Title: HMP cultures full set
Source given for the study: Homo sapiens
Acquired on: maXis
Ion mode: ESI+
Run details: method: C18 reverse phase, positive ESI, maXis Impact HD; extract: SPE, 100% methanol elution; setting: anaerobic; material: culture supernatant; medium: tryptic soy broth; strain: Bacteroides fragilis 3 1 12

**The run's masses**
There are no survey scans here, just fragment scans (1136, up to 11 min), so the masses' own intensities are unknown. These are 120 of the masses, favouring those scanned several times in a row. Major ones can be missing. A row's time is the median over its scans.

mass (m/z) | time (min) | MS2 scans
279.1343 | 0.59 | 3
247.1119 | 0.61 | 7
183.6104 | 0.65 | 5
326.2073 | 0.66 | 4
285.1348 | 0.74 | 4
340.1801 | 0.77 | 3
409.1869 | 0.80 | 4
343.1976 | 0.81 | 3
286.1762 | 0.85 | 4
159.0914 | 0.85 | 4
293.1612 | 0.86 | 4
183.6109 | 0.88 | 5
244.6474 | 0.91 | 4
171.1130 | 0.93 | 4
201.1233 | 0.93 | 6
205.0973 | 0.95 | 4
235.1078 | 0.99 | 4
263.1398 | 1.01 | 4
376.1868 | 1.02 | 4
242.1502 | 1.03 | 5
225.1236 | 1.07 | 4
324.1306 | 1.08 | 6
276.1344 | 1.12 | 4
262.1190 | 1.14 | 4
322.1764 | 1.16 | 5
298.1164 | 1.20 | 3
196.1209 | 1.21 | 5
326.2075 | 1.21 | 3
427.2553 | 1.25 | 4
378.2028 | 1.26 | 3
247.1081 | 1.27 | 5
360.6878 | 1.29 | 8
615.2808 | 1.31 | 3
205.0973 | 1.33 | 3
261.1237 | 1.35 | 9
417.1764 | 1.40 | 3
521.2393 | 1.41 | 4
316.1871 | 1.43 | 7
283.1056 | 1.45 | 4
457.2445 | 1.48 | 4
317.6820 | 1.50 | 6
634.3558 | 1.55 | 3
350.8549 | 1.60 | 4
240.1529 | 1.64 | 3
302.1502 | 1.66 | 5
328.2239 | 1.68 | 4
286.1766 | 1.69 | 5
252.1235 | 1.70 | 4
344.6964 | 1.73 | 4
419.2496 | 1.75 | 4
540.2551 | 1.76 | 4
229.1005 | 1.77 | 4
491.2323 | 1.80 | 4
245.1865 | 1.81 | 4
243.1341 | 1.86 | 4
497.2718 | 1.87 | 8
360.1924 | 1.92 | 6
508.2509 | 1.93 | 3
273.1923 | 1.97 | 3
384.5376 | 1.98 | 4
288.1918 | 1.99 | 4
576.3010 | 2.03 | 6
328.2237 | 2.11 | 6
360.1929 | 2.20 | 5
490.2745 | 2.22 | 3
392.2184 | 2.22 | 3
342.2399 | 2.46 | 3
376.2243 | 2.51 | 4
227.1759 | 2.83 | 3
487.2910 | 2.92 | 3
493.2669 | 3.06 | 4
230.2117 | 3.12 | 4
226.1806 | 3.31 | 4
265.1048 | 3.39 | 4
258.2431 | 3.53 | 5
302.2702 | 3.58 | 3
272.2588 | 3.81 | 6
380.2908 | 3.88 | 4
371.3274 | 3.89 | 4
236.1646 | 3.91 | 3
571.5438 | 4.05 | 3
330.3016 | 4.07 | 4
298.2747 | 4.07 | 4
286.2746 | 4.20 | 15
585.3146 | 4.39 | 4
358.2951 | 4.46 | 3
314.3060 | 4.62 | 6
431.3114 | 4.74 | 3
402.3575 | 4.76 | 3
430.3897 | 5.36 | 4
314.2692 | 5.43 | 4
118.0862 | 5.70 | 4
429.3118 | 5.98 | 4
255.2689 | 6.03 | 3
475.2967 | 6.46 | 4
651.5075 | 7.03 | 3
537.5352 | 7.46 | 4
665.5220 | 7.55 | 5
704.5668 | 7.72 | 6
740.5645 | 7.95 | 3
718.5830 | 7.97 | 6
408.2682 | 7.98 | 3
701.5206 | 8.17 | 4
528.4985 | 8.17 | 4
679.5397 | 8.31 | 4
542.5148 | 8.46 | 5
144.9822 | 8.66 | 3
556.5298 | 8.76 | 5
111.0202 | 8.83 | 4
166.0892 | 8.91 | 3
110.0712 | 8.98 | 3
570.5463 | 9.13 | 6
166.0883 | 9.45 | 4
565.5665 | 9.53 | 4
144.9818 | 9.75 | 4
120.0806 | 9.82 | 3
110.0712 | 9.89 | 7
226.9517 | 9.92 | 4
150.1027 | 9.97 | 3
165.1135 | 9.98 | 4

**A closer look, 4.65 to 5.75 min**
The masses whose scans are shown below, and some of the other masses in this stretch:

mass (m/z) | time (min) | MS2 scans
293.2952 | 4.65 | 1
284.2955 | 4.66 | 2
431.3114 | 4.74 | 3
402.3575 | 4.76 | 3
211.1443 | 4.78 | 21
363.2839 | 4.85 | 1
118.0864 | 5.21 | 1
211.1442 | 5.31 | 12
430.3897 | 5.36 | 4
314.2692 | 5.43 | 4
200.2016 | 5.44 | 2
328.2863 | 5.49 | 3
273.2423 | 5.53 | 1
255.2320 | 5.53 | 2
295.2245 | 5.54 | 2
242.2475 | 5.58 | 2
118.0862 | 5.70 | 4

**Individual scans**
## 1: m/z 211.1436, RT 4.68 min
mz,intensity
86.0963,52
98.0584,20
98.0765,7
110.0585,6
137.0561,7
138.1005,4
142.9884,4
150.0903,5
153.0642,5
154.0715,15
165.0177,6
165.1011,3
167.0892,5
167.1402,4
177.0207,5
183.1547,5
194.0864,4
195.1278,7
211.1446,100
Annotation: Likely formula C11H18N2O2 ([M+H]+, ion C11H19N2O2+).
Peak assignments:
  211.1446 C11H19N2O2+ (precursor)
  165.1011 C9H13N2O+
  153.0642 C7H9N2O2+
  150.0903 C9H12NO+
  110.0585 C6H8NO+
  86.0963 C5H12N+

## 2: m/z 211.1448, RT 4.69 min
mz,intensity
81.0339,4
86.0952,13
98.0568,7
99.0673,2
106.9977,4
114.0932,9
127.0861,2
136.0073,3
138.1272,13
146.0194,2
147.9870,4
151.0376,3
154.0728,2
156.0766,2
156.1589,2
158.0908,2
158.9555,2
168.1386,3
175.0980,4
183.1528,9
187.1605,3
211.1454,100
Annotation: Cyclo(proline-leucine), CC(C)CC1NC(=O)C2CCCN2C1=O or a close isomer (C11H18N2O2, [M+H]+).

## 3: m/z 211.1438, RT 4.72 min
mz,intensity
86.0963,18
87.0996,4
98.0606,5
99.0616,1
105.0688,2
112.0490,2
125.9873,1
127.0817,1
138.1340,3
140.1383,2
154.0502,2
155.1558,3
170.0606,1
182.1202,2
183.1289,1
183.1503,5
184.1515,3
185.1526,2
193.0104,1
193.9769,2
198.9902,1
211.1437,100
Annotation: Likely formula C11H18N2O2 ([M+H]+, ion C11H19N2O2+).

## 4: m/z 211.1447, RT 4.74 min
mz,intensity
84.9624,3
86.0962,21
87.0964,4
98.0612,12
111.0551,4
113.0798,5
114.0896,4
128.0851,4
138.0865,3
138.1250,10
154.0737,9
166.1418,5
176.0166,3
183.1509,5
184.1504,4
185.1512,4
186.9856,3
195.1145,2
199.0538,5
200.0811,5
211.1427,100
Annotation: [M+H]+ of C11H18N2O2; a weak lead is Cyclo(proline-leucine), CC(C)CC1NC(=O)C2CCCN2C1=O or something close to it.

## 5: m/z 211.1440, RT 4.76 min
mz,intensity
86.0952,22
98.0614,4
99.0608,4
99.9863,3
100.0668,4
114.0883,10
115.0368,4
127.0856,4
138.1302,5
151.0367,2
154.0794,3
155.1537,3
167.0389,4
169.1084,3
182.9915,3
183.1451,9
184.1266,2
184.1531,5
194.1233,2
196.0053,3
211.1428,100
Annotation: [M+H]+ of C11H18N2O2; a weak lead is Cyclo(proline-leucine), CC(C)CC1NC(=O)C2CCCN2C1=O or something close to it.

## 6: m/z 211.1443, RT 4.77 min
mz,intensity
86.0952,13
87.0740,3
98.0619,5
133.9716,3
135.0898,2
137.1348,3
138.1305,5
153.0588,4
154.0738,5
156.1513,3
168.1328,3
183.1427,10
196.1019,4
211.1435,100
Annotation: Likely formula C11H18N2O2 ([M+H]+, ion C11H19N2O2+).

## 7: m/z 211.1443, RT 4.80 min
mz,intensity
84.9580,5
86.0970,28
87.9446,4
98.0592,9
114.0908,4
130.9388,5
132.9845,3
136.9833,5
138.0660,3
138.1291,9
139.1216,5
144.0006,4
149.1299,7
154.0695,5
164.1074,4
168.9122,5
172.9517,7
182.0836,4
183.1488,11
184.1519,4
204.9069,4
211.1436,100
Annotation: [M+H]+ of C11H18N2O2; a weak lead is Cyclo(proline-leucine), CC(C)CC1NC(=O)C2CCCN2C1=O or something close to it.

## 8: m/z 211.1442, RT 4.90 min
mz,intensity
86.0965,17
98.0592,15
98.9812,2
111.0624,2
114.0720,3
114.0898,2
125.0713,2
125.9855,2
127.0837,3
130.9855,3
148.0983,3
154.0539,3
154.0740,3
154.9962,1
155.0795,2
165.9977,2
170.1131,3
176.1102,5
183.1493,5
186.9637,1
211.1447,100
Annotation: Composition C11H19N2O2+; not identified further. Class: Carboxylic acids and derivatives.
Chance of each structure for C11H18N2O2 [M+H]+:
  Cyclo(proline-leucine), CC(C)CC1NC(=O)C2CCCN2C1=O, p=13%
  CCCCC1NC(=O)C2CCCN2C1=O, p=9%
  none of these, p=78%
Peak assignments:
  211.1447 C11H19N2O2+ (precursor)
  183.1493 C10H19N2O+
  154.0740 C7H10N2O2+•
  148.0983 C9H12N2+•
  125.0713 C6H9N2O+
  114.0898 C6H12NO+
  98.0592 C5H8NO+
  86.0965 C5H12N+

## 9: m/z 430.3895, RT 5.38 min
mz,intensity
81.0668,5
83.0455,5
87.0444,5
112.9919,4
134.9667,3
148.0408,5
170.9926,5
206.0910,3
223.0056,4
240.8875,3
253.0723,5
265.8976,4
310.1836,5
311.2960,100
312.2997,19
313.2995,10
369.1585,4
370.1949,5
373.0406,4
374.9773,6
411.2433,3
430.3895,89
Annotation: Composition C25H52NO4+; not identified further. A better scan would help confirm this.
Chance of each structure for C25H52NO4 [M]+:
  bis(2-hydroxyethyl)-methyl-(2-octadecanoyloxyethyl)azanium, CCCCCCCCCCCCCCCCCC(=O)OCC[N+](C)(CCO)CCO, p=35%
  none of these, p=65%
Peak assignments:
  430.3895 C25H52NO4+ (precursor)
  311.2960 C20H39O2+
  87.0444 C4H7O2+

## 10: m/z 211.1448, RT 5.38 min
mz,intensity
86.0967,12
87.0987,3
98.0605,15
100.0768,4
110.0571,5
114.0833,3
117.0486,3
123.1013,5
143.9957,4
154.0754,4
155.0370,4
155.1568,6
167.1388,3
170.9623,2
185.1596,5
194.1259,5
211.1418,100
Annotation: Composition C11H19N2O2+; not identified further. A better scan would help confirm this.

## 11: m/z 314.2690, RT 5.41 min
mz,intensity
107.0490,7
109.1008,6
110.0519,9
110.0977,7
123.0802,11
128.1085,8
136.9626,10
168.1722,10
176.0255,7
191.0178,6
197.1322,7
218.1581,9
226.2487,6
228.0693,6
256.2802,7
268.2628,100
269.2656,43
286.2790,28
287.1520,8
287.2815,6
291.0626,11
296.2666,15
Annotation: Likely formula C18H35NO3 ([M+H]+, ion C18H36NO3+).
Peak assignments:
  268.2628 C17H34NO+
  123.0802 C8H11O+
  109.1008 C8H13+
  107.0490 C7H7O+

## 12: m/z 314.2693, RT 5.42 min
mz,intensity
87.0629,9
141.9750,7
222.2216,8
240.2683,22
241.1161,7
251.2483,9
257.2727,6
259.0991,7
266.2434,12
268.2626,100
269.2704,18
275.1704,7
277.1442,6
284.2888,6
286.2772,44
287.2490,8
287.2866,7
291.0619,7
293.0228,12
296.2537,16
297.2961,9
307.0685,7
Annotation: Likely formula C18H35NO3 ([M+H]+, ion C18H36NO3+).
Peak assignments:
  268.2626 C17H34NO+
  240.2683 C16H34N+
  222.2216 C15H28N+

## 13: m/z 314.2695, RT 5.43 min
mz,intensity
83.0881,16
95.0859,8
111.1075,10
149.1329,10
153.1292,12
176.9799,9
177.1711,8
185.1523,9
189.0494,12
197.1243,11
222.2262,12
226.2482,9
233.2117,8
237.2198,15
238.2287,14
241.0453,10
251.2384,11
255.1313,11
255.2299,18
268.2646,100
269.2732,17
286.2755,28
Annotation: Composition C18H36NO3+; not identified further.
Chance of each structure for C18H35NO3 [M+H]+:
  2-acetamidohexadecanoic acid, CCCCCCCCCCCCCCC(NC(C)=O)C(=O)O, p=7%
  none of these, p=93%
Peak assignments:
  286.2755 C17H36NO2+
  268.2646 C17H34NO+
  255.2299 C16H31O2+
  237.2198 C16H29O+
  233.2117 C13H29O3+
  185.1523 C11H21O2+
  149.1329 C11H17+
  95.0859 C7H11+

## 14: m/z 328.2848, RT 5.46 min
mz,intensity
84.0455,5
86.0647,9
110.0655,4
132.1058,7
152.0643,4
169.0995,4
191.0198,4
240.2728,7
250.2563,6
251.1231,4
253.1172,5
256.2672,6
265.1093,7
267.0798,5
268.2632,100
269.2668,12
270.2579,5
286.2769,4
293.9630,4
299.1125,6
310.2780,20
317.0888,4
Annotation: Likely formula C19H37NO3 ([M+H]+, ion C19H38NO3+).
Peak assignments:
  268.2632 C17H34NO+

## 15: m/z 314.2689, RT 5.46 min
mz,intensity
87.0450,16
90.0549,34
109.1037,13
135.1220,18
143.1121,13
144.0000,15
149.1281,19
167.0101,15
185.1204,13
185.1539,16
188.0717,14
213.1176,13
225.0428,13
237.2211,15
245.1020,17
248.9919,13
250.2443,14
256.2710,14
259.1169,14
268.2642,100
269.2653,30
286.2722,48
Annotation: Composition C18H36NO3+; not identified further. Some main peaks are unassigned, so the spectrum may be mixed.

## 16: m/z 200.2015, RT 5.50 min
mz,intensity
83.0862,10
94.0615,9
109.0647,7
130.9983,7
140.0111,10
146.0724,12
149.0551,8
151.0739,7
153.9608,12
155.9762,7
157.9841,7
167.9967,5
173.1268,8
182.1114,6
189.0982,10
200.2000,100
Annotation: Ion formula probably C12H26NO+. A better scan would help confirm this.

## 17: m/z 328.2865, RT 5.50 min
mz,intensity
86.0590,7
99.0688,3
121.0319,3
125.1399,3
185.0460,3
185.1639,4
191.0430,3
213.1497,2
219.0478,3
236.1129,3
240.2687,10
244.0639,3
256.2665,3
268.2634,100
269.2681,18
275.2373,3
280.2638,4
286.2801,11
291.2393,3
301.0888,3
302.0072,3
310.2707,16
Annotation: Ion formula probably C19H38NO3+.
Peak assignments:
  280.2638 C18H34NO+
  268.2634 C17H34NO+
  240.2687 C16H34N+
  86.0590 C4H8NO+

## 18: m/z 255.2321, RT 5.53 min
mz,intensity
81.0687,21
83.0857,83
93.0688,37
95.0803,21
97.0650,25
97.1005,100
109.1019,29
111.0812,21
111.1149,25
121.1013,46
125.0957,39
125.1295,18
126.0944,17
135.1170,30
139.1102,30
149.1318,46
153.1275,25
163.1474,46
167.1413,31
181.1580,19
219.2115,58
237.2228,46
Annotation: Composition C16H31O2+; not identified further.
Peak assignments:
  219.2115 C16H27+
  181.1580 C12H21O+
  167.1413 C11H19O+
  153.1275 C10H17O+
  139.1102 C9H15O+
  135.1170 C10H15+
  125.0957 C8H13O+
  121.1013 C9H13+
  111.0812 C7H11O+
  109.1019 C8H13+
  97.1005 C7H13+
  97.0650 C6H9O+
  93.0688 C7H9+
  83.0857 C6H11+
  81.0687 C6H9+

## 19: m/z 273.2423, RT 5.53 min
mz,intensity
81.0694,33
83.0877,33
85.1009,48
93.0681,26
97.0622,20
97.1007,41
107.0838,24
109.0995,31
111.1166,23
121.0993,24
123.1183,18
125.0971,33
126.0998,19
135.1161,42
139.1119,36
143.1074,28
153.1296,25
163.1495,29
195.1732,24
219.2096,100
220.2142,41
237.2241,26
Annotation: Composition C16H33O3+; not identified further. This ion alone may not settle the call.

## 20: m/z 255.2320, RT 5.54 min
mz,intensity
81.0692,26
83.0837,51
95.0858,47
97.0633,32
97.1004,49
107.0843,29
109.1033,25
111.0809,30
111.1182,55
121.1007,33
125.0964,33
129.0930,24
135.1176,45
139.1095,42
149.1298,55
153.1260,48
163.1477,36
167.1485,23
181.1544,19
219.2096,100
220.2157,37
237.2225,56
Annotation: Composition C16H31O2+; not identified further.

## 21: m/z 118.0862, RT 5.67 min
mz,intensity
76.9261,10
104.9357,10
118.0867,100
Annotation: Ion formula probably C5H12NO2+. A better scan would help confirm this.

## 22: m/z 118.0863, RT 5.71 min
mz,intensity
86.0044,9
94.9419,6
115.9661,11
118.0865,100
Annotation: Composition C5H12NO2+; not identified further.

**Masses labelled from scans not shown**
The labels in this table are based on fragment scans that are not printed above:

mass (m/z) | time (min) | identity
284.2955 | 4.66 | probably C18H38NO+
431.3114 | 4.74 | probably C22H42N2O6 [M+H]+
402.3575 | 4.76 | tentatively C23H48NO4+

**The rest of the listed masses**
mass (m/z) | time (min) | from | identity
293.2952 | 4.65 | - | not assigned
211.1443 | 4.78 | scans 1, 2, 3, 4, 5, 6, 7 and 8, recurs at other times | likely Cyclo(proline-leucine) or an isomer, C11H18N2O2 [M+H]+ (perhaps background, or a peak's tail)
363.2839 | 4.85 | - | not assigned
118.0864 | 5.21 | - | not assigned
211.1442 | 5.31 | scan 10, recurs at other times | probably C11H19N2O2+ (perhaps background, or a peak's tail)
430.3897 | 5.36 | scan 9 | probably C25H52NO4+
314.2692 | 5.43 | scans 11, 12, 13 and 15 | probably C18H35NO3 [M+H]+
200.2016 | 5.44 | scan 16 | tentatively C12H26NO+
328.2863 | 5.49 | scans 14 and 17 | probably C19H37NO3 [M+H]+
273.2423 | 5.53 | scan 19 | probably C16H33O3+
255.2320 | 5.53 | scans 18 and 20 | C16H31O2+
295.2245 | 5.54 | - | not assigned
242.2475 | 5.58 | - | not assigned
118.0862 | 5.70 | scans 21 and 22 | tentatively C5H12NO2+